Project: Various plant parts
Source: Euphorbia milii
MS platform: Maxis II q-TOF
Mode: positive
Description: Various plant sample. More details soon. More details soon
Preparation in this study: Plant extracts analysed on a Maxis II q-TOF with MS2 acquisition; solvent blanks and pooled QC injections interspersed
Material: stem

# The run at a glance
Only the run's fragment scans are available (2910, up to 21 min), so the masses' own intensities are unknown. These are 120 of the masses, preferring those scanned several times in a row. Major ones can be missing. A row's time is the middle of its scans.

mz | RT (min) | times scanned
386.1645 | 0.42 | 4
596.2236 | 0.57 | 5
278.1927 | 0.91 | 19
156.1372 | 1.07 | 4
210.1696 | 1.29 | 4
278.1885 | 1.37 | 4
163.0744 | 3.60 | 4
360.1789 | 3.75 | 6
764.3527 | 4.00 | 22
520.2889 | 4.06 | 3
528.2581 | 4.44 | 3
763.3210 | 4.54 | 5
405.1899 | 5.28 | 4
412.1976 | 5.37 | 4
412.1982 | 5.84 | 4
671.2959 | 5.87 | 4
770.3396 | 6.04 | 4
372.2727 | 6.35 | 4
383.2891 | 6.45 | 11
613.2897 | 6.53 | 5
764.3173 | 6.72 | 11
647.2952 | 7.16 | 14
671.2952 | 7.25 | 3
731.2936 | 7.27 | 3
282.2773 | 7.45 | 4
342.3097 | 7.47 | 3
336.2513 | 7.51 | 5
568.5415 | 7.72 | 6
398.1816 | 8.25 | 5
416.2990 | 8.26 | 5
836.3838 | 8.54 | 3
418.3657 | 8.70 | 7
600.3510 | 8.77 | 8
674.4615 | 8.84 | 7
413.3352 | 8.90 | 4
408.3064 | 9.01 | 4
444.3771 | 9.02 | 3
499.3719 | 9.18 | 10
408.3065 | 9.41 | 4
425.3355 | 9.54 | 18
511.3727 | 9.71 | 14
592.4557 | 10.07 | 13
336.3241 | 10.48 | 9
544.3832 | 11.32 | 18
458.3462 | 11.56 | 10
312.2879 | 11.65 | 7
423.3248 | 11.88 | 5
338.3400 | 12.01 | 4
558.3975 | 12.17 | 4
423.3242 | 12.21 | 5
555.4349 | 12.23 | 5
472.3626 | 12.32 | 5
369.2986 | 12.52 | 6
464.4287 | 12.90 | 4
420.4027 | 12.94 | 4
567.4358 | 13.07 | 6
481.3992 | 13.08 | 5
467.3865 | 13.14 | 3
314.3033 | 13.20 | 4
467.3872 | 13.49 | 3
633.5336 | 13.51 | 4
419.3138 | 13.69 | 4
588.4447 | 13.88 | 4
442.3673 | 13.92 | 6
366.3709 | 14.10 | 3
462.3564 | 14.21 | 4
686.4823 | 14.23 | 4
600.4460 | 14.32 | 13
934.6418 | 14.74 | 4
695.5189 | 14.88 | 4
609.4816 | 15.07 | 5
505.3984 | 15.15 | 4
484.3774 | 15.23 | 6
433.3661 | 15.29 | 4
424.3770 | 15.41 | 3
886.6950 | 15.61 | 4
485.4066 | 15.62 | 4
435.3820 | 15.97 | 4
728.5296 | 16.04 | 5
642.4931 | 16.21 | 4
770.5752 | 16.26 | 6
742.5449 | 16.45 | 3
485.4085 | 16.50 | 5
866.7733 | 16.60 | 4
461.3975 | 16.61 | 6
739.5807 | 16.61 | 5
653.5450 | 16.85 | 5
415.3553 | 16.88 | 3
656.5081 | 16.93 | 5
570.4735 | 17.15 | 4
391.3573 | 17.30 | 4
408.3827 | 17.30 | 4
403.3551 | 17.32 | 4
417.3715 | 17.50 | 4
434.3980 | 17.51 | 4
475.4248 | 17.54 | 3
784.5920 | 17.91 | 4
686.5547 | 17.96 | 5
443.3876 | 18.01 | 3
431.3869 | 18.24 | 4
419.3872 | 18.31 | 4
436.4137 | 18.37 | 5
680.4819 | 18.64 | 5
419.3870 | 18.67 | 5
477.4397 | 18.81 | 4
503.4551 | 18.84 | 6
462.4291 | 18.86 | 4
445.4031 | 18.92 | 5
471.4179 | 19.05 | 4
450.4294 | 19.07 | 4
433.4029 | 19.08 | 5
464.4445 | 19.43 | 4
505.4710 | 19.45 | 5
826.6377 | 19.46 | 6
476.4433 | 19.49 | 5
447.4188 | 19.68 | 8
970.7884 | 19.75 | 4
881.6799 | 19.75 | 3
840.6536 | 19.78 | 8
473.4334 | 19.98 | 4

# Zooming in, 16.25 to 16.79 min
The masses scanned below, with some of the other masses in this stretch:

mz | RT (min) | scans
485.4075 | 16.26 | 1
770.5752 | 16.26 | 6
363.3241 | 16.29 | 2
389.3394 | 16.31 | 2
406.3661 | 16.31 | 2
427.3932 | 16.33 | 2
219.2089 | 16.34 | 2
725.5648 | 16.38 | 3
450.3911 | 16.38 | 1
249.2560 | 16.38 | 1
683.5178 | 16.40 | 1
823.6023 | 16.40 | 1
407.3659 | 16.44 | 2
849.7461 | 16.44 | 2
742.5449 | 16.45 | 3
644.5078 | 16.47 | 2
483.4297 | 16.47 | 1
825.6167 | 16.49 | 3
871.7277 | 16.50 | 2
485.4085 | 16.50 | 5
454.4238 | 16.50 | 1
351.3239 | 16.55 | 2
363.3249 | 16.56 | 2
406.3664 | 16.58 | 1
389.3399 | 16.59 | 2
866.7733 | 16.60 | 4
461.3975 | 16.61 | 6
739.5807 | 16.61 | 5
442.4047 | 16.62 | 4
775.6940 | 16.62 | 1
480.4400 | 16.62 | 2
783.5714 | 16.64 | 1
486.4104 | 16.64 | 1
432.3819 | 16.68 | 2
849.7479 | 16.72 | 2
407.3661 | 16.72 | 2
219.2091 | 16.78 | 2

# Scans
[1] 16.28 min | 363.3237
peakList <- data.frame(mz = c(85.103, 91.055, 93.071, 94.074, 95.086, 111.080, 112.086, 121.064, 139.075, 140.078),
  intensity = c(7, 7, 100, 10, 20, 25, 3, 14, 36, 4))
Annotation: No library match. Formula candidates: C24H43O2+, score 0.89. Assuming C24H43O2+: fragments: 139.075 C8H11O2+, 121.064 C8H9O+, 111.080 C7H11O+, 95.086 C7H11+, 93.071 C7H9+, 91.055 C7H7+.

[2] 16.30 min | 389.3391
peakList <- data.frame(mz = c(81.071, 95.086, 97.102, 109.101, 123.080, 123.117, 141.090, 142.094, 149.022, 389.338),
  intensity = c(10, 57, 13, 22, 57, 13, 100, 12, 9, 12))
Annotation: Ion formula probably C26H45O2+. This ion alone may not settle the call. Estimated probability 0.73.
Peak formulas, by exact mass:
m/z 81.071 C6H9+
m/z 95.086 C7H11+
m/z 97.102 C7H13+
m/z 109.101 C8H13+
m/z 123.080 C8H11O+
m/z 123.117 C9H15+
m/z 141.090 C8H13O2+
m/z 389.338 C26H45O2+ (precursor)

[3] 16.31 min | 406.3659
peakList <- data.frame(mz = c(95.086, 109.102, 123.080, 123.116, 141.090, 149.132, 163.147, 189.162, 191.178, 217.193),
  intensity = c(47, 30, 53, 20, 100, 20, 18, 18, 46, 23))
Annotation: C26H48NO2+; most likely C26H44O2 as [M+NH4]+. No structure assigned. Estimated probability 0.89.
Peak formulas, by exact mass:
m/z 95.086 C7H11+
m/z 109.102 C8H13+
m/z 123.080 C8H11O+
m/z 123.116 C9H15+
m/z 141.090 C8H13O2+
m/z 149.132 C11H17+
m/z 163.147 C12H19+
m/z 189.162 C14H21+
m/z 191.178 C14H23+
m/z 217.193 C16H25+

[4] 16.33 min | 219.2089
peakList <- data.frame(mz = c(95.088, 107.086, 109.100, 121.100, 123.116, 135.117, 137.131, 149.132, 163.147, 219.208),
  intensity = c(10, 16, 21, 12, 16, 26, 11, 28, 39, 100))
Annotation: The ion is C16H27+. Estimated probability 1.00.
Peak formulas, by exact mass:
m/z 107.086 C8H11+
m/z 109.100 C8H13+
m/z 121.100 C9H13+
m/z 123.116 C9H15+
m/z 135.117 C10H15+
m/z 137.131 C10H17+
m/z 149.132 C11H17+
m/z 163.147 C12H19+
m/z 219.208 C16H27+ (precursor)

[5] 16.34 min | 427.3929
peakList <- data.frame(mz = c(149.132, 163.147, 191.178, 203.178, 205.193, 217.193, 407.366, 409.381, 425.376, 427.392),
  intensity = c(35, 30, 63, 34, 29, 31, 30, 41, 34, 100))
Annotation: C30H51O+; most likely C30H50O as [M+H]+. No structure assigned. Estimated probability 0.95.
Peak formulas, by exact mass:
m/z 149.132 C11H17+
m/z 163.147 C12H19+
m/z 191.178 C14H23+
m/z 203.178 C15H23+
m/z 205.193 C15H25+
m/z 217.193 C16H25+
m/z 409.381 C30H49+
m/z 427.392 C30H51O+ (precursor)

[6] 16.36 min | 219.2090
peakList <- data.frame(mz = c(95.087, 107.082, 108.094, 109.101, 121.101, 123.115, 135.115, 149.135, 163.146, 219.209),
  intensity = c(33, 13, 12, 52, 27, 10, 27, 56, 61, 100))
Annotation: The ion is C16H27+. Estimated probability 1.00.
Peak formulas, by exact mass:
m/z 95.087 C7H11+
m/z 109.101 C8H13+
m/z 121.101 C9H13+
m/z 123.115 C9H15+
m/z 135.115 C10H15+
m/z 163.146 C12H19+
m/z 219.209 C16H27+ (precursor)

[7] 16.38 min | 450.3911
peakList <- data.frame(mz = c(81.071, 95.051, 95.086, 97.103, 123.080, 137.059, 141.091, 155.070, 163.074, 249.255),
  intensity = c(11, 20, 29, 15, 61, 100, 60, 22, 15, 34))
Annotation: Ion formula probably C28H52NO3+. A better scan would help confirm this. Estimated probability 0.80.
Peak formulas, by exact mass:
m/z 81.071 C6H9+
m/z 95.086 C7H11+
m/z 123.080 C8H11O+
m/z 137.059 C8H9O2+
m/z 141.091 C8H13O2+
m/z 155.070 C8H11O3+
m/z 163.074 C10H11O2+
m/z 249.255 C18H33+

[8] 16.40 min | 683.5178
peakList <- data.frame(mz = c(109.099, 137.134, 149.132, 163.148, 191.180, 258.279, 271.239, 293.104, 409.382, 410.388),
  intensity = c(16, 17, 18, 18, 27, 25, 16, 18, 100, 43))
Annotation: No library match. Formula: undetermined. Fragments with one fitting formula: 163.148 C12H19+.

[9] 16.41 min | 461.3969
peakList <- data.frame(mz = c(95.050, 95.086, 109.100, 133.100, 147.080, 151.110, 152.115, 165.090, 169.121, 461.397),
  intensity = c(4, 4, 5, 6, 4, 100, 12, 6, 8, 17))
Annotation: Ion formula probably C30H53O3+. Estimated probability 0.81.
Peak formulas, by exact mass:
m/z 95.050 C6H7O+
m/z 95.086 C7H11+
m/z 109.100 C8H13+
m/z 133.100 C10H13+
m/z 151.110 C10H15O+
m/z 165.090 C10H13O2+
m/z 169.121 C10H17O2+
m/z 461.397 C30H53O3+ (precursor)

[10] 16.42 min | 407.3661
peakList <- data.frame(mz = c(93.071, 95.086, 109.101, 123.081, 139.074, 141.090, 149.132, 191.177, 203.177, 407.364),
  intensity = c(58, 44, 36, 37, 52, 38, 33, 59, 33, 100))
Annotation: The ion is C30H47+. Estimated probability 1.00.
Peak formulas, by exact mass:
m/z 93.071 C7H9+
m/z 95.086 C7H11+
m/z 109.101 C8H13+
m/z 149.132 C11H17+
m/z 191.177 C14H23+
m/z 203.177 C15H23+
m/z 407.364 C30H47+ (precursor)

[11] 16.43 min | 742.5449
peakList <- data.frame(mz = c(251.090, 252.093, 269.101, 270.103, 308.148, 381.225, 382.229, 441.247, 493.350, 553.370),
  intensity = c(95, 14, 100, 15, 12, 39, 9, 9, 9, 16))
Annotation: Ion formula probably C41H77NO8P+. A better scan would help confirm this.

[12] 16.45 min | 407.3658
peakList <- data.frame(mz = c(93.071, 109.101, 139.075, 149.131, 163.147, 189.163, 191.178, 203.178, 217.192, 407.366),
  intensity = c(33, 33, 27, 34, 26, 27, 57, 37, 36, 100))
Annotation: The ion is C30H47+. Estimated probability 0.96.
Peak formulas, by exact mass:
m/z 93.071 C7H9+
m/z 109.101 C8H13+
m/z 149.131 C11H17+
m/z 163.147 C12H19+
m/z 189.163 C14H21+
m/z 191.178 C14H23+
m/z 203.178 C15H23+
m/z 407.366 C30H47+ (precursor)
Chance of each structure for C30H50O2 [M+H-2H2O]+:
Betulin, C=C(C)C1CCC2(CO)CCC3(C)C(CCC4C5(C)CCC(O)C(C)(C)C5CCC43C)C12 (13%)
none of these (87%)

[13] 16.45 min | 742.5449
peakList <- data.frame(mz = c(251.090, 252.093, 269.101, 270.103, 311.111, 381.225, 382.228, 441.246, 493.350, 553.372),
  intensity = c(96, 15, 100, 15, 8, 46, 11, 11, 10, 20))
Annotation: Ion formula probably C41H77NO8P+. A better scan would help confirm this.

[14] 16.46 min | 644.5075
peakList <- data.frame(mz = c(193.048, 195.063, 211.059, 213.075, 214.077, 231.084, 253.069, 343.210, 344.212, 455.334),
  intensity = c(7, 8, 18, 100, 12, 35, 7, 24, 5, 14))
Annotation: C36H70NO8+; most likely C36H66O8 as [M+NH4]+. No structure assigned. Estimated probability 0.73.
Peak formulas, by exact mass:
m/z 193.048 C10H9O4+
m/z 195.063 C10H11O4+
m/z 211.059 C10H11O5+
m/z 213.075 C10H13O5+
m/z 231.084 C10H15O6+
m/z 253.069 C12H13O6+
m/z 343.210 C18H31O6+
m/z 455.334 C26H47O6+

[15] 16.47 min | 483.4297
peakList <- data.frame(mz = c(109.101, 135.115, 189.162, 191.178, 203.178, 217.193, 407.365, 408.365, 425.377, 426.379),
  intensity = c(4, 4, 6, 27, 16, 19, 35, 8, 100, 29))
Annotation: Ion formula probably C32H55N2O+. Estimated probability 0.55.
Peak formulas, by exact mass:
m/z 109.101 C8H13+
m/z 135.115 C10H15+
m/z 189.162 C14H21+
m/z 191.178 C14H23+
m/z 203.178 C15H23+
m/z 217.193 C16H25+
m/z 407.365 C30H47+
m/z 425.377 C30H49O+

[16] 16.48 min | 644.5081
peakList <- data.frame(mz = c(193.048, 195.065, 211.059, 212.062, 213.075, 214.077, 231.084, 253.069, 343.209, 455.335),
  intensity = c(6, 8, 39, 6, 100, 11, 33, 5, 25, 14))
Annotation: C36H70NO8+; most likely C36H66O8 as [M+NH4]+. No structure assigned. Estimated probability 0.71.
Peak formulas, by exact mass:
m/z 193.048 C10H9O4+
m/z 195.065 C10H11O4+
m/z 211.059 C10H11O5+
m/z 213.075 C10H13O5+
m/z 231.084 C10H15O6+
m/z 253.069 C12H13O6+
m/z 455.335 C26H47O6+

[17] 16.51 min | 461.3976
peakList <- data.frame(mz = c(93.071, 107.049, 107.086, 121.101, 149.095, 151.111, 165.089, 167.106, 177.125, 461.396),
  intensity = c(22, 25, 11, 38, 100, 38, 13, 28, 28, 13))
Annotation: C30H53O3+; most likely C30H52O3 as [M+H]+. No structure assigned. Estimated probability 0.74.
Peak formulas, by exact mass:
m/z 93.071 C7H9+
m/z 107.049 C7H7O+
m/z 107.086 C8H11+
m/z 121.101 C9H13+
m/z 149.095 C10H13O+
m/z 151.111 C10H15O+
m/z 165.089 C10H13O2+
m/z 167.106 C10H15O2+
m/z 461.396 C30H53O3+ (precursor)

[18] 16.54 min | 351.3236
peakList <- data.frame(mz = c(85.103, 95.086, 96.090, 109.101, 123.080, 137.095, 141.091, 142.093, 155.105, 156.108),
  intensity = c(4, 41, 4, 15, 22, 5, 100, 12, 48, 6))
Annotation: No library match. Formula candidates: C23H43O2+, score 0.70. Assuming C23H43O2+: assigned ions: 155.105 C9H15O2+, 141.091 C8H13O2+, 137.095 C9H13O+, 123.080 C8H11O+, 109.101 C8H13+, 95.086 C7H11+.

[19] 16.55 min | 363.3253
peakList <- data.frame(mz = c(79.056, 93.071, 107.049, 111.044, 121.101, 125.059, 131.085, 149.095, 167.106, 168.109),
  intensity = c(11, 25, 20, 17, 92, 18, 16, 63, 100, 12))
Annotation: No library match. Formula candidates: C24H43O2+, score 0.68. Assuming C24H43O2+: assigned ions: 167.106 C10H15O2+, 149.095 C10H13O+, 131.085 C10H11+, 125.059 C7H9O2+, 121.101 C9H13+, 111.044 C6H7O2+, 107.049 C7H7O+, 93.071 C7H9+.

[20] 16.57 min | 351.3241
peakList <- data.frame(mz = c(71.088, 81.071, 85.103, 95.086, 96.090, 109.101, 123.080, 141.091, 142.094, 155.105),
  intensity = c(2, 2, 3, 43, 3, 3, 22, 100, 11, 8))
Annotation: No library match. Formula candidates: C23H43O2+, score 0.80. Assuming C23H43O2+: assigned product ions: 155.105 C9H15O2+, 141.091 C8H13O2+, 123.080 C8H11O+, 95.086 C7H11+.

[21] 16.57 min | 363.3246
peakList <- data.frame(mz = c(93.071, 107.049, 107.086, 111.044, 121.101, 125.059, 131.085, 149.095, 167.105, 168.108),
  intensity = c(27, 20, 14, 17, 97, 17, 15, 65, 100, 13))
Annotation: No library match. Formula candidates: C24H43O2+, score 0.67. Assuming C24H43O2+: peaks explained: 167.105 C10H15O2+, 149.095 C10H13O+, 131.085 C10H11+, 125.059 C7H9O2+, 121.101 C9H13+, 111.044 C6H7O2+, 107.086 C8H11+, 107.049 C7H7O+, 93.071 C7H9+.

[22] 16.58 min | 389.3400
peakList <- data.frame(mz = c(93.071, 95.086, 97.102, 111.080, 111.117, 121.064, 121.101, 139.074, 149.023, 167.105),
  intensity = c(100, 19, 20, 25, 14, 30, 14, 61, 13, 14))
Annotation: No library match. Formula candidates: C26H45O2+, score 0.72. Assuming C26H45O2+: fragment formulas: 167.105 C10H15O2+, 139.074 C8H11O2+, 121.101 C9H13+, 121.064 C8H9O+, 111.117 C8H15+, 111.080 C7H11O+, 97.102 C7H13+, 95.086 C7H11+, 93.071 C7H9+.

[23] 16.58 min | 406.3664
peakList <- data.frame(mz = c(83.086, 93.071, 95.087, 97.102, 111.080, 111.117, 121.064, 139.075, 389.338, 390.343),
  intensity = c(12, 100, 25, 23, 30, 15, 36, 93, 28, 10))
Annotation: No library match. Formula candidates: C26H48NO2+, score 0.88. Assuming C26H48NO2+: fragment formulas: 389.338 C26H45O2+, 139.075 C8H11O2+, 121.064 C8H9O+, 111.117 C8H15+, 111.080 C7H11O+, 97.102 C7H13+, 95.087 C7H11+, 93.071 C7H9+, 83.086 C6H11+. Mass differences fit NH3 to 389.338.

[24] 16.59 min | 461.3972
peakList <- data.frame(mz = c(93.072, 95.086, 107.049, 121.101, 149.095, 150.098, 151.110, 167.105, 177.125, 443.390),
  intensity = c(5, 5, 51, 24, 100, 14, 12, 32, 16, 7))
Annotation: C30H53O3+; most likely C30H52O3 as [M+H]+. No structure assigned. Estimated probability 0.76.
Peak formulas, by exact mass:
m/z 95.086 C7H11+
m/z 107.049 C7H7O+
m/z 121.101 C9H13+
m/z 149.095 C10H13O+
m/z 151.110 C10H15O+
m/z 167.105 C10H15O2+
m/z 443.390 C30H51O2+

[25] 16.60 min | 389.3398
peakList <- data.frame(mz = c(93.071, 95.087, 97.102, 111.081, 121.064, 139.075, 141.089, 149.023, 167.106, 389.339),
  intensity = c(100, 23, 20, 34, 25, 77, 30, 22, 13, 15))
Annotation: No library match. Formula candidates: C26H45O2+, score 0.66. Assuming C26H45O2+: fragment formulas: 167.106 C10H15O2+, 141.089 C8H13O2+, 139.075 C8H11O2+, 121.064 C8H9O+, 111.081 C7H11O+, 97.102 C7H13+, 95.087 C7H11+, 93.071 C7H9+.

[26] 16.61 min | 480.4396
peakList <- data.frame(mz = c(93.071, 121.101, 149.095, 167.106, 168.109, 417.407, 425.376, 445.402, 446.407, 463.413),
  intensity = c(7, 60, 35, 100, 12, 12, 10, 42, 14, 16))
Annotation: C30H58NO3+; most likely C30H54O3 as [M+NH4]+. No structure assigned. Estimated probability 0.79.
Peak formulas, by exact mass:
m/z 93.071 C7H9+
m/z 121.101 C9H13+
m/z 149.095 C10H13O+
m/z 167.106 C10H15O2+
m/z 417.407 C29H53O+
m/z 445.402 C30H53O2+
m/z 463.413 C30H55O3+

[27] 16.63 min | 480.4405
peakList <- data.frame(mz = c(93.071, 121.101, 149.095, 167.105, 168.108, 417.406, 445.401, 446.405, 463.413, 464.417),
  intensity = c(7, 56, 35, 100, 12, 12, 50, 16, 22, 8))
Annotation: C30H58NO3+; most likely C30H54O3 as [M+NH4]+. No structure assigned. Estimated probability 0.79.
Peak formulas, by exact mass:
m/z 93.071 C7H9+
m/z 121.101 C9H13+
m/z 149.095 C10H13O+
m/z 167.105 C10H15O2+
m/z 417.406 C29H53O+
m/z 445.401 C30H53O2+
m/z 463.413 C30H55O3+

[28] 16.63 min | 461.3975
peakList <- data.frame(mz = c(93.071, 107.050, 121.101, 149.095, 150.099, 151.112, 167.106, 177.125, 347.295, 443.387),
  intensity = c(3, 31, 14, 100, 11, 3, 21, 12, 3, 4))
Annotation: C30H53O3+; most likely C30H52O3 as [M+H]+. No structure assigned. Estimated probability 0.76.
Peak formulas, by exact mass:
m/z 107.050 C7H7O+
m/z 121.101 C9H13+
m/z 149.095 C10H13O+
m/z 167.106 C10H15O2+
m/z 177.125 C12H17O+

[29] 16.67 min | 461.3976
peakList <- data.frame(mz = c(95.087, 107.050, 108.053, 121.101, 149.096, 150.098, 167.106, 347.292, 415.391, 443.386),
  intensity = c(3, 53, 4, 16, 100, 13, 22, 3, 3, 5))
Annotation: C30H53O3+; most likely C30H52O3 as [M+H]+. No structure assigned. Estimated probability 0.76.
Peak formulas, by exact mass:
m/z 107.050 C7H7O+
m/z 121.101 C9H13+
m/z 149.096 C10H13O+
m/z 167.106 C10H15O2+
m/z 443.386 C30H51O2+

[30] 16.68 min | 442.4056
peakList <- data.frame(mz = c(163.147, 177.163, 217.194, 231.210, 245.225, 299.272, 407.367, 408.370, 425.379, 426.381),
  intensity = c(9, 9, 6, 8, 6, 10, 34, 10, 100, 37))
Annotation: The ion is C30H52NO+. This ion alone may not settle the call. Estimated probability 0.91.
Peak formulas, by exact mass:
m/z 163.147 C12H19+
m/z 177.163 C13H21+
m/z 217.194 C16H25+
m/z 231.210 C17H27+
m/z 245.225 C18H29+
m/z 299.272 C22H35+
m/z 407.367 C30H47+
m/z 425.379 C30H49O+

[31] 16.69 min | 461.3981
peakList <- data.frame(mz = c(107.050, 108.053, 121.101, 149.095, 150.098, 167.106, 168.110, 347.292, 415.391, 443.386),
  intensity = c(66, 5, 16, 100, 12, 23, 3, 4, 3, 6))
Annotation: C30H53O3+; most likely C30H52O3 as [M+H]+. No structure assigned. Estimated probability 0.76.
Peak formulas, by exact mass:
m/z 107.050 C7H7O+
m/z 121.101 C9H13+
m/z 149.095 C10H13O+
m/z 167.106 C10H15O2+
m/z 347.292 C23H39O2+
m/z 443.386 C30H51O2+

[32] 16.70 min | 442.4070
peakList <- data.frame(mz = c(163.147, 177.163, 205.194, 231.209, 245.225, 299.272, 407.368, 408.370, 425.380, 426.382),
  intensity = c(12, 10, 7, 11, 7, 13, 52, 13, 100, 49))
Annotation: Ion formula probably C30H52NO+. This ion alone may not settle the call. Estimated probability 0.81.
Peak formulas, by exact mass:
m/z 163.147 C12H19+
m/z 177.163 C13H21+
m/z 205.194 C15H25+
m/z 231.209 C17H27+
m/z 245.225 C18H29+
m/z 299.272 C22H35+
m/z 407.368 C30H47+
m/z 425.380 C30H49O+

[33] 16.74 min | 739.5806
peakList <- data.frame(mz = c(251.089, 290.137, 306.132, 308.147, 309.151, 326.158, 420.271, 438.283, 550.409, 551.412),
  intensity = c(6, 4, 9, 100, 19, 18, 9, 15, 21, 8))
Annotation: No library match. Formula candidates: C42H79N2O8+, score 0.23.

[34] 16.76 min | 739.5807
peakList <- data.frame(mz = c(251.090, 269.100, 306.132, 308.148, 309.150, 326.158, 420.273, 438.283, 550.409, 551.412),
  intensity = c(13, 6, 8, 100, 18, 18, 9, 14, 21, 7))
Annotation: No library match. Formula candidates: C42H79N2O8+, score 0.21.

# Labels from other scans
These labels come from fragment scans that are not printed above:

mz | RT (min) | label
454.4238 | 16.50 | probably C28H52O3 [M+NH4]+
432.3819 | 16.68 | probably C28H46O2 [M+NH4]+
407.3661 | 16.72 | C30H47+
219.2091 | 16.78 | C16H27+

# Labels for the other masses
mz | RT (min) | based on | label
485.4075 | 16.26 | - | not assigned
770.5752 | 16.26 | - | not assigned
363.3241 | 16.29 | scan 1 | not assigned
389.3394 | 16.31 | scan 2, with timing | probably [M+H]+ of the molecule that gives 406.3661 (C26H44O2)
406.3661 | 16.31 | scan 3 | probably C26H44O2 [M+NH4]+
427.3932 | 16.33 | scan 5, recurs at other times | probably C30H50O [M+H]+ (perhaps background, or a peak's tail)
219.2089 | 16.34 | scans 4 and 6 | C16H27+
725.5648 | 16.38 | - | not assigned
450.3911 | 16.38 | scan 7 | tentatively C28H52NO3+
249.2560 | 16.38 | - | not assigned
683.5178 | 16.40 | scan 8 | not assigned
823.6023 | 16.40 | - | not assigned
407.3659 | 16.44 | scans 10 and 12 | C30H47+
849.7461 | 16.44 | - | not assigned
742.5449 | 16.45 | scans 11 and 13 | tentatively C41H77NO8P+
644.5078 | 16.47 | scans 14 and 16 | probably C36H66O8 [M+NH4]+
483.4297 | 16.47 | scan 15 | tentatively C32H55N2O+
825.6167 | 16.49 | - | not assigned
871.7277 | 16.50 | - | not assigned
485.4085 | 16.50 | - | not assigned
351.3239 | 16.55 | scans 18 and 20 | not assigned
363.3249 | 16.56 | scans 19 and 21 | not assigned
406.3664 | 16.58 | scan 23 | not assigned
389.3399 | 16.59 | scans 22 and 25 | not assigned
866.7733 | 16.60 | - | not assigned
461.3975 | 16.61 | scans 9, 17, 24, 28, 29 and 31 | probably C30H52O3 [M+H]+
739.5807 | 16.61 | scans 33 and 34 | not assigned
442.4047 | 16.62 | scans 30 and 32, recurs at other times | probably C30H52NO+ (perhaps background, or a peak's tail)
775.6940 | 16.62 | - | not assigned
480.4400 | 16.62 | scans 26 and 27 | probably C30H54O3 [M+NH4]+
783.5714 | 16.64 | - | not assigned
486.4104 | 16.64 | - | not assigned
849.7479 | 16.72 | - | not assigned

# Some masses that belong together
- At 16.31 min, 2 masses probably come from one molecule, C26H44O2: 406.3661 [M+NH4]+ and 389.3394 [M+H]+.